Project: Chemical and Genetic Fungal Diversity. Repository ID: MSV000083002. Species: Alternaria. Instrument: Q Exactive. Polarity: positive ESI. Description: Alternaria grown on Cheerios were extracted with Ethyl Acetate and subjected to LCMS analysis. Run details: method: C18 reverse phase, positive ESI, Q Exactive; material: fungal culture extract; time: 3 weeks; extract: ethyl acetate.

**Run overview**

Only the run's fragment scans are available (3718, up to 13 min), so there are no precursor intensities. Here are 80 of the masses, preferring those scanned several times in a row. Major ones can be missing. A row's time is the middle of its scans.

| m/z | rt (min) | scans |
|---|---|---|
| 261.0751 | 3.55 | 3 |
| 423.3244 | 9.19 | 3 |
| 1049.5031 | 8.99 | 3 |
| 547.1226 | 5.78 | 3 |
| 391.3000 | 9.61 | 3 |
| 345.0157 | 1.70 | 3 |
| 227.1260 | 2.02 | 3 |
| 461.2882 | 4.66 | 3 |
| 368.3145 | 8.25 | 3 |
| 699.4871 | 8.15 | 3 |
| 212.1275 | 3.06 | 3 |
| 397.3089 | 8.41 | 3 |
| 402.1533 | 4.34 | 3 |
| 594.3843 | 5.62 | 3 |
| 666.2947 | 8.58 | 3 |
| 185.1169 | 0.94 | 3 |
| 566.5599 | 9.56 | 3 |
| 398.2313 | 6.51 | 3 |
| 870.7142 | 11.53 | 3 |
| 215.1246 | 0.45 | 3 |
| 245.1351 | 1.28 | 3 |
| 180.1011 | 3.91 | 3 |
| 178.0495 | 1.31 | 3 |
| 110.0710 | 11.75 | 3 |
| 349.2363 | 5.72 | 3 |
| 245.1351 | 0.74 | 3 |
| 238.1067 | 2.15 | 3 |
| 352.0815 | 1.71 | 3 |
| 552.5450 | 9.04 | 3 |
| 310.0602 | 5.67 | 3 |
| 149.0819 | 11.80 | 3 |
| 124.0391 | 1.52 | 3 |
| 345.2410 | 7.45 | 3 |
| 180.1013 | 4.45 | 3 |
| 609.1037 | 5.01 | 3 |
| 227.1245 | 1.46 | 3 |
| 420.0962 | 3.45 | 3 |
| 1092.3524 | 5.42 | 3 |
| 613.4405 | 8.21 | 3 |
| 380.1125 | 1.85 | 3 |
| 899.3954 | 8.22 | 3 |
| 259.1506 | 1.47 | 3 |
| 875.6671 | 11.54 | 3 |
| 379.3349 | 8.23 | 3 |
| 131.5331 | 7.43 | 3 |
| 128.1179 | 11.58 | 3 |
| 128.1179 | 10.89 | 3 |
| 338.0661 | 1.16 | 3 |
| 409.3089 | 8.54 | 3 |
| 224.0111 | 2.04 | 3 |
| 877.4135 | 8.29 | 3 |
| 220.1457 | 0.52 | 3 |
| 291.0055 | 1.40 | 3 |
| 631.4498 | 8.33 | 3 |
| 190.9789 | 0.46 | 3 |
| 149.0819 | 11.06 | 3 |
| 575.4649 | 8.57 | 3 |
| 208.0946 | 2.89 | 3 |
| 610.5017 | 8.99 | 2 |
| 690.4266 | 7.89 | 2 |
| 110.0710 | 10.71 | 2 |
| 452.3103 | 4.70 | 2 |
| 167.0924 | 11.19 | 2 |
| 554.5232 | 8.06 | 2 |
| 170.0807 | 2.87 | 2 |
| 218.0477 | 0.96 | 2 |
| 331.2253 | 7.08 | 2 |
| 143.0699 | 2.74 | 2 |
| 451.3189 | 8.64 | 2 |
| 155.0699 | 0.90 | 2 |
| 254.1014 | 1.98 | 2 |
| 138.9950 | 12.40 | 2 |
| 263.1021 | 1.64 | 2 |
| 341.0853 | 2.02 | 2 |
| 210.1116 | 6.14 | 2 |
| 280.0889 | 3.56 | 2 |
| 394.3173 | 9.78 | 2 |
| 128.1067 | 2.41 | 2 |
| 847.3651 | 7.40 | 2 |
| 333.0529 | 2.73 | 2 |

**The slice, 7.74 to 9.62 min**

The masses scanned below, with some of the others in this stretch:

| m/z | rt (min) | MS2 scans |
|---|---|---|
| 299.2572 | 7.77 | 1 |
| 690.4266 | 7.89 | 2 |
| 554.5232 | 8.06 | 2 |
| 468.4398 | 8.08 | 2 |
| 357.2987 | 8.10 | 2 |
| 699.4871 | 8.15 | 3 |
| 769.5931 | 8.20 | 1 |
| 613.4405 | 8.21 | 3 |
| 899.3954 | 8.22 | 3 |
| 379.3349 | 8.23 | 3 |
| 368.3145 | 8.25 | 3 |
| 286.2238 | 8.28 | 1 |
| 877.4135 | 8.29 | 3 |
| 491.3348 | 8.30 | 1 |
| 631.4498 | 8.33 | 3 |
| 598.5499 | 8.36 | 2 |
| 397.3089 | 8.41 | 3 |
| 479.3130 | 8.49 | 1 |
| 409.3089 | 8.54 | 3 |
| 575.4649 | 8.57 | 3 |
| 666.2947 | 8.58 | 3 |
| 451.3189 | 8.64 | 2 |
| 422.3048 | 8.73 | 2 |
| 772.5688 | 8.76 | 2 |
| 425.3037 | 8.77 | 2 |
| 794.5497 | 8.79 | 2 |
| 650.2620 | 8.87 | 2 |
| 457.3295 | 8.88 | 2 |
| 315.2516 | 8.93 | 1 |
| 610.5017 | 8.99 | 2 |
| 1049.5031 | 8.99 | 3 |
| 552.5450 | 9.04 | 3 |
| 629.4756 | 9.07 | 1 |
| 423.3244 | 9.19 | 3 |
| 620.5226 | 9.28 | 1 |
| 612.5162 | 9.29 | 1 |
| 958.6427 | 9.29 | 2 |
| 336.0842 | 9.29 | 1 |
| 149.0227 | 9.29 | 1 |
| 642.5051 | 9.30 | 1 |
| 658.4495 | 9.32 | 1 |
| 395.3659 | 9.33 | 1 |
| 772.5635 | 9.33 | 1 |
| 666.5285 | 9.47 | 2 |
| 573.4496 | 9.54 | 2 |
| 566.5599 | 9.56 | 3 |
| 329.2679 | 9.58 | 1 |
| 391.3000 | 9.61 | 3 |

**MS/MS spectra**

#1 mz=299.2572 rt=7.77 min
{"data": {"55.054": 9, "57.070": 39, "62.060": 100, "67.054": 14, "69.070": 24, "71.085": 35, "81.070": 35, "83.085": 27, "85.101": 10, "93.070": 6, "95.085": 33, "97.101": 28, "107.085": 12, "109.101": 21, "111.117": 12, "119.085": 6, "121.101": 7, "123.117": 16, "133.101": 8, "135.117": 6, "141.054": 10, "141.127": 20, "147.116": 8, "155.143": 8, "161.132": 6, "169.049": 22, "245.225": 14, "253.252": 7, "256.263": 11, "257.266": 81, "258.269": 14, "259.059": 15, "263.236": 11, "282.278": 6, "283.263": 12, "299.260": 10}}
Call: Ion formula C18H35O3+; adduct and structure open. Confidence 1.00. Class: Fatty Acyls.
Annotated peaks: 299.260 precursor; 263.236 C18H31O+ (loss of 2 H2O); 253.252 C17H33O+ (loss of CH2O2); 245.225 C18H29+ (loss of 3 H2O); 161.132 C12H17+; 155.143 C10H19O+ (loss of C8H16O2); 147.116 C11H15+; 141.127 C9H17O+ (loss of C9H18O2); 135.117 C10H15+; 133.101 C10H13+; 123.117 C9H15+ (loss of C9H20O3); 121.101 C9H13+; 119.085 C9H11+; 111.117 C8H15+ (loss of C10H20O3); 109.101 C8H13+ (loss of C10H22O3); 107.085 C8H11+; 97.101 C7H13+; 95.085 C7H11+; 93.070 C7H9+; 85.101 C6H13+; 83.085 C6H11+; 81.070 C6H9+; 71.085 C5H11+; 69.070 C5H9+; 67.054 C5H7+; 57.070 C4H9+; 55.054 C4H7+
Ranked candidates for C18H34O3 [M+H]+: 10-Oxooctadecanoic acid, CCCCCCCCC(=O)CCCCCCCCC(=O)O: 12%; FA 18:1+1O, CCCCCCCCC1OC1CCCCCCCC(=O)O: 7%; something else: 81%

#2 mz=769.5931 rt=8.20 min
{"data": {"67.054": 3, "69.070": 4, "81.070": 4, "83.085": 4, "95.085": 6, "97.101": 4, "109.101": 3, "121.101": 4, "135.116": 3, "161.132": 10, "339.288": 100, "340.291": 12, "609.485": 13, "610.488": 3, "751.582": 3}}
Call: Fragments with one fitting formula: 161.132 C12H17+, 95.085 C7H11+.

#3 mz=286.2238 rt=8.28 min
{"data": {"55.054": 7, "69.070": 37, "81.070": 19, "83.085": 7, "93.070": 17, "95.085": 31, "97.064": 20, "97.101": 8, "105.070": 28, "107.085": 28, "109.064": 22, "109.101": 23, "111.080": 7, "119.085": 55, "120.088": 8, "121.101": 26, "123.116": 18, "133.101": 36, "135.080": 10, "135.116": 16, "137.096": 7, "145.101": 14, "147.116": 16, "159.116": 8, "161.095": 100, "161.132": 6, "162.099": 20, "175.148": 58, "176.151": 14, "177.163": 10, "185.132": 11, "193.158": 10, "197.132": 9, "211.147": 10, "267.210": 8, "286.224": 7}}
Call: Fragments with one fitting formula: 161.132 C12H17+, 147.116 C11H15+, 135.116 C10H15+, 133.101 C10H13+, 123.116 C9H15+, 121.101 C9H13+, 119.085 C9H11+, 109.101 C8H13+, 107.085 C8H11+, 105.070 C8H9+, 97.101 C7H13+, 95.085 C7H11+, 93.070 C7H9+, 83.085 C6H11+, 81.070 C6H9+, 69.070 C5H9+, 55.054 C4H7+.

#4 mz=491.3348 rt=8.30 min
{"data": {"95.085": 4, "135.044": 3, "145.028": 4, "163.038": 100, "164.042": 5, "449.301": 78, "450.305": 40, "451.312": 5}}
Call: Ion formula C29H47O6+; adduct and structure open. Much of the strong signal is not assigned to this ion.

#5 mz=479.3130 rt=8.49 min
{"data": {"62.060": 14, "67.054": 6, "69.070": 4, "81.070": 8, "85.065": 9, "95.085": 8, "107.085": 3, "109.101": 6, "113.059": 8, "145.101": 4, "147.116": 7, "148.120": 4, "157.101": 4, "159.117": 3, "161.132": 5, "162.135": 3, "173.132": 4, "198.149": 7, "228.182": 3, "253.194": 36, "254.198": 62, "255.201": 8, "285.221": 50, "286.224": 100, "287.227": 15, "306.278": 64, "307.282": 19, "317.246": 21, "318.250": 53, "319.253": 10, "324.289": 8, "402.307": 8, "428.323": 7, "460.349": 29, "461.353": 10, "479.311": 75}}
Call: Fragments with one fitting formula: 161.132 C12H17+, 147.116 C11H15+, 113.059 C6H9O2+, 109.101 C8H13+, 95.085 C7H11+, 85.065 C5H9O+, 81.070 C6H9+, 67.054 C5H7+, 62.060 C2H8NO+.

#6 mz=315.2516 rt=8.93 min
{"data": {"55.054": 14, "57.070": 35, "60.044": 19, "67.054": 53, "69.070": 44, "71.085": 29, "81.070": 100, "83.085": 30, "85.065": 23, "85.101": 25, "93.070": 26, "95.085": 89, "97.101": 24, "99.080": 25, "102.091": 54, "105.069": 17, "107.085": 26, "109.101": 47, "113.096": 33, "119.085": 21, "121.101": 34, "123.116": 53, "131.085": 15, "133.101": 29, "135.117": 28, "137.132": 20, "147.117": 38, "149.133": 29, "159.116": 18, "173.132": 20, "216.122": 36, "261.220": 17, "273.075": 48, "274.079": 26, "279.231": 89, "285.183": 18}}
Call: Likely formula C18H34O4 ([M+H]+, ion C18H35O4+). Confidence 0.84. Class: Fatty Acyls.
Annotated peaks: 279.231 C18H31O2+ (loss of 2 H2O); 261.220 C18H29O+ (loss of 3 H2O); 173.132 C13H17+; 159.116 C12H15+; 149.133 C11H17+; 147.117 C11H15+; 137.132 C10H17+ (loss of C8H18O4); 135.117 C10H15+; 133.101 C10H13+; 131.085 C10H11+; 123.116 C9H15+ (loss of C9H20O4); 121.101 C9H13+; 119.085 C9H11+; 113.096 C7H13O+; 109.101 C8H13+; 107.085 C8H11+; 105.069 C8H9+; 99.080 C6H11O+; 97.101 C7H13+; 95.085 C7H11+; 93.070 C7H9+; 85.101 C6H13+; 85.065 C5H9O+; 83.085 C6H11+; 81.070 C6H9+; 71.085 C5H11+; 69.070 C5H9+; 67.054 C5H7+; 57.070 C4H9+; 55.054 C4H7+

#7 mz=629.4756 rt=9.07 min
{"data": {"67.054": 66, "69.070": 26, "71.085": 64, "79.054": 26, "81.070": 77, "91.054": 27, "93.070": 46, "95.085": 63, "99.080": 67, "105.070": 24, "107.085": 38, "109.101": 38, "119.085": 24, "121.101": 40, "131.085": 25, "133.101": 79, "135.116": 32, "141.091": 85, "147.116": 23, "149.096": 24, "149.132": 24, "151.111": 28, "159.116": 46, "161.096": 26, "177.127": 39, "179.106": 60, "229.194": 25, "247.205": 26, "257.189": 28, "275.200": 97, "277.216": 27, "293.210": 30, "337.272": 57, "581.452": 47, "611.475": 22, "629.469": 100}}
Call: Tentative formulas, best first: C39H65O6+ 0.87. If right, neutral C39H64O6, [M+H]+. If C39H65O6+: peaks explained: 337.272 C21H37O3+, 293.210 C18H29O3+, 277.216 C18H29O2+, 275.200 C18H27O2+, 257.189 C18H25O+, 247.205 C17H27O+, 229.194 C17H25+, 179.106 C11H15O2+, 177.127 C12H17O+, 161.096 C11H13O+, 159.116 C12H15+, 151.111 C10H15O+, 149.132 C11H17+, 149.096 C10H13O+, 147.116 C11H15+, 141.091 C8H13O2+, 135.116 C10H15+, 133.101 C10H13+, 131.085 C10H11+, 121.101 C9H13+, 119.085 C9H11+, 109.101 C8H13+, 107.085 C8H11+, 105.070 C8H9+, 99.080 C6H11O+, 95.085 C7H11+, 93.070 C7H9+, 91.054 C7H7+, 81.070 C6H9+, 79.054 C6H7+, 71.085 C5H11+, 69.070 C5H9+, 67.054 C5H7+. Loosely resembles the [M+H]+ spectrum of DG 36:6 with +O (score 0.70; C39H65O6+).

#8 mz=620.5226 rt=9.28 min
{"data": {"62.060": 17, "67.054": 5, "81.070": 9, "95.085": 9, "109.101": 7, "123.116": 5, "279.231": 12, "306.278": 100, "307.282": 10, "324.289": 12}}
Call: Best ion formula, uncertain: C38H70NO5+. Confidence 0.87.
Annotated peaks: 324.289 C20H38NO2+; 306.278 C20H36NO+; 279.231 C18H31O2+; 123.116 C9H15+; 109.101 C8H13+; 95.085 C7H11+; 81.070 C6H9+; 67.054 C5H7+; 62.060 C2H8NO+

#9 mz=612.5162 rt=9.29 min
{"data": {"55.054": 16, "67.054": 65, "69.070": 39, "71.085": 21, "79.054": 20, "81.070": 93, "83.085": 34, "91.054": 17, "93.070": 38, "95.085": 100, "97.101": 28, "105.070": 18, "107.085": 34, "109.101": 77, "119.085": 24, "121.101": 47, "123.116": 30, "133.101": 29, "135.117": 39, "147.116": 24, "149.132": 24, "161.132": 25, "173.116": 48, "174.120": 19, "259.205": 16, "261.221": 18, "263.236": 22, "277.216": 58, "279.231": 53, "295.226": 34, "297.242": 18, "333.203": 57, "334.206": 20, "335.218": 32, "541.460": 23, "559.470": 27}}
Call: Likely formula C36H66O6 ([M+NH4]+, ion C36H70NO6+). This scan alone may not settle the call. Confidence 0.75.
Annotated peaks: 559.470 C36H63O4+ (loss of 2 H2O + NH3); 541.460 C36H61O3+; 297.242 C18H33O3+; 295.226 C18H31O3+; 279.231 C18H31O2+; 277.216 C18H29O2+; 263.236 C18H31O+; 261.221 C18H29O+; 259.205 C18H27O+; 173.116 C9H17O3+; 161.132 C12H17+; 149.132 C11H17+; 147.116 C11H15+; 135.117 C10H15+; 133.101 C10H13+; 123.116 C9H15+; 121.101 C9H13+; 119.085 C9H11+; 109.101 C8H13+; 107.085 C8H11+; 105.070 C8H9+; 97.101 C7H13+; 95.085 C7H11+; 93.070 C7H9+; 91.054 C7H7+; 83.085 C6H11+; 81.070 C6H9+; 79.054 C6H7+; 71.085 C5H11+; 69.070 C5H9+; 67.054 C5H7+; 55.054 C4H7+

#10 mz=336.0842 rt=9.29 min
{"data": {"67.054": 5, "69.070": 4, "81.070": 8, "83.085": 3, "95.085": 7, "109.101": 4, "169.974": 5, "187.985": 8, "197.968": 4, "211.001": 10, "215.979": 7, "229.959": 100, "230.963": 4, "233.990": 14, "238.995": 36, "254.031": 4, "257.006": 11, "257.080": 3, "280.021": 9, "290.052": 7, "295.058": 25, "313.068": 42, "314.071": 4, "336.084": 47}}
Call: Fragments with one fitting formula: 95.085 C7H11+, 81.070 C6H9+.

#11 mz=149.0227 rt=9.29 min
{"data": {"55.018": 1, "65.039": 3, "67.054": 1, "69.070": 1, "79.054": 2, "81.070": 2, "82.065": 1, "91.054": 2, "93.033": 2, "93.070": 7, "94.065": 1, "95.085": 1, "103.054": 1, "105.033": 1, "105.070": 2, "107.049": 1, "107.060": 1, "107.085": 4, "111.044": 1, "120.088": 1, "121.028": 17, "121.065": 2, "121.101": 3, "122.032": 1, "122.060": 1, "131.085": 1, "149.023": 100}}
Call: Ion formula C8H5O3+; adduct and structure open.

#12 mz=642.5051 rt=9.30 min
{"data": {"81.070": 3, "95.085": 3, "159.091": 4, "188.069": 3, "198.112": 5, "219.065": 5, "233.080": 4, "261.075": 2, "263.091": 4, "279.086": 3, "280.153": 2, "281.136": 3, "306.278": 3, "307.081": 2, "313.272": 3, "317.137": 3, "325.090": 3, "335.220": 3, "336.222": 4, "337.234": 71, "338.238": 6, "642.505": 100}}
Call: Best ion formula, uncertain: C38H69NNaO5+. Another ion of the same compound would help confirm this. Confidence 0.86.
Annotated peaks: 642.505 precursor; 337.234 C18H34NaO4+; 335.220 C20H31O4+; 306.278 C20H36NO+; 281.136 C13H22NaO5+; 233.080 C13H13O4+; 219.065 C12H11O4+; 198.112 C10H16NO3+; 188.069 C11H10NO2+; 95.085 C7H11+; 81.070 C6H9+

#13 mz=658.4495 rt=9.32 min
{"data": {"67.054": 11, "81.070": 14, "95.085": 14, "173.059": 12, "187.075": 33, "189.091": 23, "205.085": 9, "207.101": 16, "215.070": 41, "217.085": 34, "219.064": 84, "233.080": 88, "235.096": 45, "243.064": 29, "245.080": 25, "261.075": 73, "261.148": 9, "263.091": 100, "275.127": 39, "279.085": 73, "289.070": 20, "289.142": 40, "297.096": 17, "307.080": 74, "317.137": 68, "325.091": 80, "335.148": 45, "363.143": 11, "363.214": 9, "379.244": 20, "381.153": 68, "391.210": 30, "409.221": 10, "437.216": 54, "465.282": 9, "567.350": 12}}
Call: Best ion formula, uncertain: C35H64NO10+. Confidence 0.67.
Annotated peaks: 335.148 C18H23O6+; 325.091 C15H17O8+; 317.137 C18H21O5+; 307.080 C15H15O7+; 297.096 C14H17O7+; 289.142 C17H21O4+; 289.070 C15H13O6+; 279.085 C14H15O6+; 275.127 C16H19O4+; 263.091 C14H15O5+; 261.148 C16H21O3+; 261.075 C14H13O5+; 245.080 C14H13O4+; 243.064 C14H11O4+; 235.096 C13H15O4+; 233.080 C13H13O4+; 219.064 C12H11O4+; 217.085 C13H13O3+; 215.070 C13H11O3+; 207.101 C12H15O3+; 205.085 C12H13O3+; 189.091 C12H13O2+; 187.075 C12H11O2+; 173.059 C11H9O2+; 95.085 C7H11+; 81.070 C6H9+; 67.054 C5H7+

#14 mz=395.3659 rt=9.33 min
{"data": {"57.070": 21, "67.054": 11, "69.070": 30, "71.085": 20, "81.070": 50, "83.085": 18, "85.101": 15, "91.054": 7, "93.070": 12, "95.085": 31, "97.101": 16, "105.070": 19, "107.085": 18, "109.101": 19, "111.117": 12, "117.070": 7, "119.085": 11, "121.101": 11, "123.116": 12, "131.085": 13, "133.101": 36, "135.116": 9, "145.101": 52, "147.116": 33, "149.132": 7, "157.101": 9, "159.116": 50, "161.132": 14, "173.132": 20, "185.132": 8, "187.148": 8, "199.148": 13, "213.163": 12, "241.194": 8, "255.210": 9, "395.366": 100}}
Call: Likely formula C29H50O2 ([M+H-2H2O]+, ion C29H47+). Confidence 0.86. Class: Steroids and steroid derivatives.
Annotated peaks: 395.366 precursor; 255.210 C19H27+ (loss of C10H20); 241.194 C18H25+ (loss of C11H22); 213.163 C16H21+ (loss of C13H26); 199.148 C15H19+ (loss of C14H28); 187.148 C14H19+; 185.132 C14H17+; 173.132 C13H17+; 161.132 C12H17+; 159.116 C12H15+; 157.101 C12H13+; 149.132 C11H17+; 147.116 C11H15+; 145.101 C11H13+; 135.116 C10H15+; 133.101 C10H13+; 131.085 C10H11+; 123.116 C9H15+; 121.101 C9H13+; 119.085 C9H11+; 117.070 C9H9+; 111.117 C8H15+; 109.101 C8H13+; 107.085 C8H11+; 105.070 C8H9+; 97.101 C7H13+; 95.085 C7H11+; 93.070 C7H9+; 91.054 C7H7+; 85.101 C6H13+; 83.085 C6H11+; 81.070 C6H9+; 71.085 C5H11+; 69.070 C5H9+; 67.054 C5H7+; 57.070 C4H9+

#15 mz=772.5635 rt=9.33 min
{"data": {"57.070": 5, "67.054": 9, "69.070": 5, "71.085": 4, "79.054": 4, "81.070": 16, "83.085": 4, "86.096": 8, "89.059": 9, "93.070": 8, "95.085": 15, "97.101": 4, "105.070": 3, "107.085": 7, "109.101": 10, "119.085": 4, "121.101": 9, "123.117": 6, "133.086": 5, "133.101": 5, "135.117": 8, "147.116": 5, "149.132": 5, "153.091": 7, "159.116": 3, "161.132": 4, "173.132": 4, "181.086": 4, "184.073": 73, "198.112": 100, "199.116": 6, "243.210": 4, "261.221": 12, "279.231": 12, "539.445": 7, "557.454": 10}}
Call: Fragments with one fitting formula: 149.132 C11H17+, 135.117 C10H15+, 123.117 C9H15+, 121.101 C9H13+, 109.101 C8H13+, 107.085 C8H11+, 95.085 C7H11+, 93.070 C7H9+, 89.059 C4H9O2+, 86.096 C5H12N+, 81.070 C6H9+, 69.070 C5H9+, 67.054 C5H7+.

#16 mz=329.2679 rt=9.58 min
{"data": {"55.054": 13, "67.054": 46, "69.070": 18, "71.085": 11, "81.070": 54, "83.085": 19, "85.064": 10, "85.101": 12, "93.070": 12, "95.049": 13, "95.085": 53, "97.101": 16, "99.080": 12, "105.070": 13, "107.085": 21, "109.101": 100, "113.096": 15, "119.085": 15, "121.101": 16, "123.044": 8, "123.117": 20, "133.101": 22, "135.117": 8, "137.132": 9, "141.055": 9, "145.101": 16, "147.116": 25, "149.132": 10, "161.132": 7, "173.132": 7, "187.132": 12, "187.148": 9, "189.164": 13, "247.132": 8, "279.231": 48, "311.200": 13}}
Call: A weak lead: FA 19:1;O2, C19H36O4, [M+H]+. Confidence 0.52.
Annotated peaks: 279.231 C18H31O2+; 187.132 C10H19O3+ (loss of C9H18O); 173.132 C13H17+; 161.132 C12H17+; 149.132 C11H17+; 147.116 C11H15+; 145.101 C11H13+; 141.055 C7H9O3+; 137.132 C10H17+ (loss of C9H20O4); 135.117 C10H15+; 133.101 C10H13+; 123.117 C9H15+; 123.044 C7H7O2+; 121.101 C9H13+; 119.085 C9H11+; 113.096 C7H13O+; 109.101 C8H13+; 107.085 C8H11+; 105.070 C8H9+; 99.080 C6H11O+; 97.101 C7H13+; 95.085 C7H11+; 95.049 C6H7O+; 93.070 C7H9+; 85.101 C6H13+; 85.064 C5H9O+; 83.085 C6H11+; 81.070 C6H9+; 71.085 C5H11+; 69.070 C5H9+; 67.054 C5H7+; 55.054 C4H7+

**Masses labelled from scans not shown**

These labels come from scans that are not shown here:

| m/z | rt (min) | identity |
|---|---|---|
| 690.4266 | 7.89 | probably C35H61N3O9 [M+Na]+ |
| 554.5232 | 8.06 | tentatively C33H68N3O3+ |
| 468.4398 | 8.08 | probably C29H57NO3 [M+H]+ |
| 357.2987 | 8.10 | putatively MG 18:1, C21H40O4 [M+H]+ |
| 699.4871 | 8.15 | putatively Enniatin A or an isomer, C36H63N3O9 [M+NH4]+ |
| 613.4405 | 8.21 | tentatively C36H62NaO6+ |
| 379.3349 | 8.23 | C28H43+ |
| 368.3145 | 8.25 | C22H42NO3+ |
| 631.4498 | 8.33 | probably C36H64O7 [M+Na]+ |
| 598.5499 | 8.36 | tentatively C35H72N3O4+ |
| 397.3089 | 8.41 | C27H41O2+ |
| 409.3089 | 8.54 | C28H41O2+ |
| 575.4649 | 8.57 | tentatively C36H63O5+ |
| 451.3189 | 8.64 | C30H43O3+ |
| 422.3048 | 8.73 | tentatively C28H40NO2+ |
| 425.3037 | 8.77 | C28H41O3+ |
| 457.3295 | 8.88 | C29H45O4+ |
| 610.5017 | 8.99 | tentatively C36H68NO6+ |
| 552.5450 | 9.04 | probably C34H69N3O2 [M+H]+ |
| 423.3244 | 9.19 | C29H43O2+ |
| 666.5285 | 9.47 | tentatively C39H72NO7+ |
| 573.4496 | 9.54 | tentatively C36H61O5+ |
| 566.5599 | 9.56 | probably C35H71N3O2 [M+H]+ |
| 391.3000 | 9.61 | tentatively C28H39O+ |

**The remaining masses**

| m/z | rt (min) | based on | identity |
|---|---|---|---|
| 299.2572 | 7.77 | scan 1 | C18H35O3+ |
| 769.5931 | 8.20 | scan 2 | not assigned |
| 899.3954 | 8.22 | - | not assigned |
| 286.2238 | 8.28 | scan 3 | not assigned |
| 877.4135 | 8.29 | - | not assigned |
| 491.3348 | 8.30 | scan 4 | probably C29H47O6+ (the spectrum may be mixed) |
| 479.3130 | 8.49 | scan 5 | not assigned |
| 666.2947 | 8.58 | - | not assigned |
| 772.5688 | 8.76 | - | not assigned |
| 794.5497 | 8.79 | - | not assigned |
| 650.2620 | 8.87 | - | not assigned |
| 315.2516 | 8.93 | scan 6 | probably C18H34O4 [M+H]+ |
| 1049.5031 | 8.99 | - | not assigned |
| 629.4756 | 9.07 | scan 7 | not assigned |
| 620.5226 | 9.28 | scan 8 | tentatively C38H70NO5+ |
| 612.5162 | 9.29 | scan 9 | probably C36H66O6 [M+NH4]+ |
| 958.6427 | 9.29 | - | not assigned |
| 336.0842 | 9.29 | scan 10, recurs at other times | not assigned (perhaps background, or a peak's tail) |
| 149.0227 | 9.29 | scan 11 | probably C8H5O3+ |
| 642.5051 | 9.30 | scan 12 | tentatively C38H69NNaO5+ |
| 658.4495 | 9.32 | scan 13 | tentatively C35H64NO10+ |
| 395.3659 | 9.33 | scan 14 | probably C29H50O2 [M+H-2H2O]+ |
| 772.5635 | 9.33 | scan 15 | not assigned |
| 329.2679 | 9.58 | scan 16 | tentatively FA 19:1;O2, C19H36O4 [M+H]+ |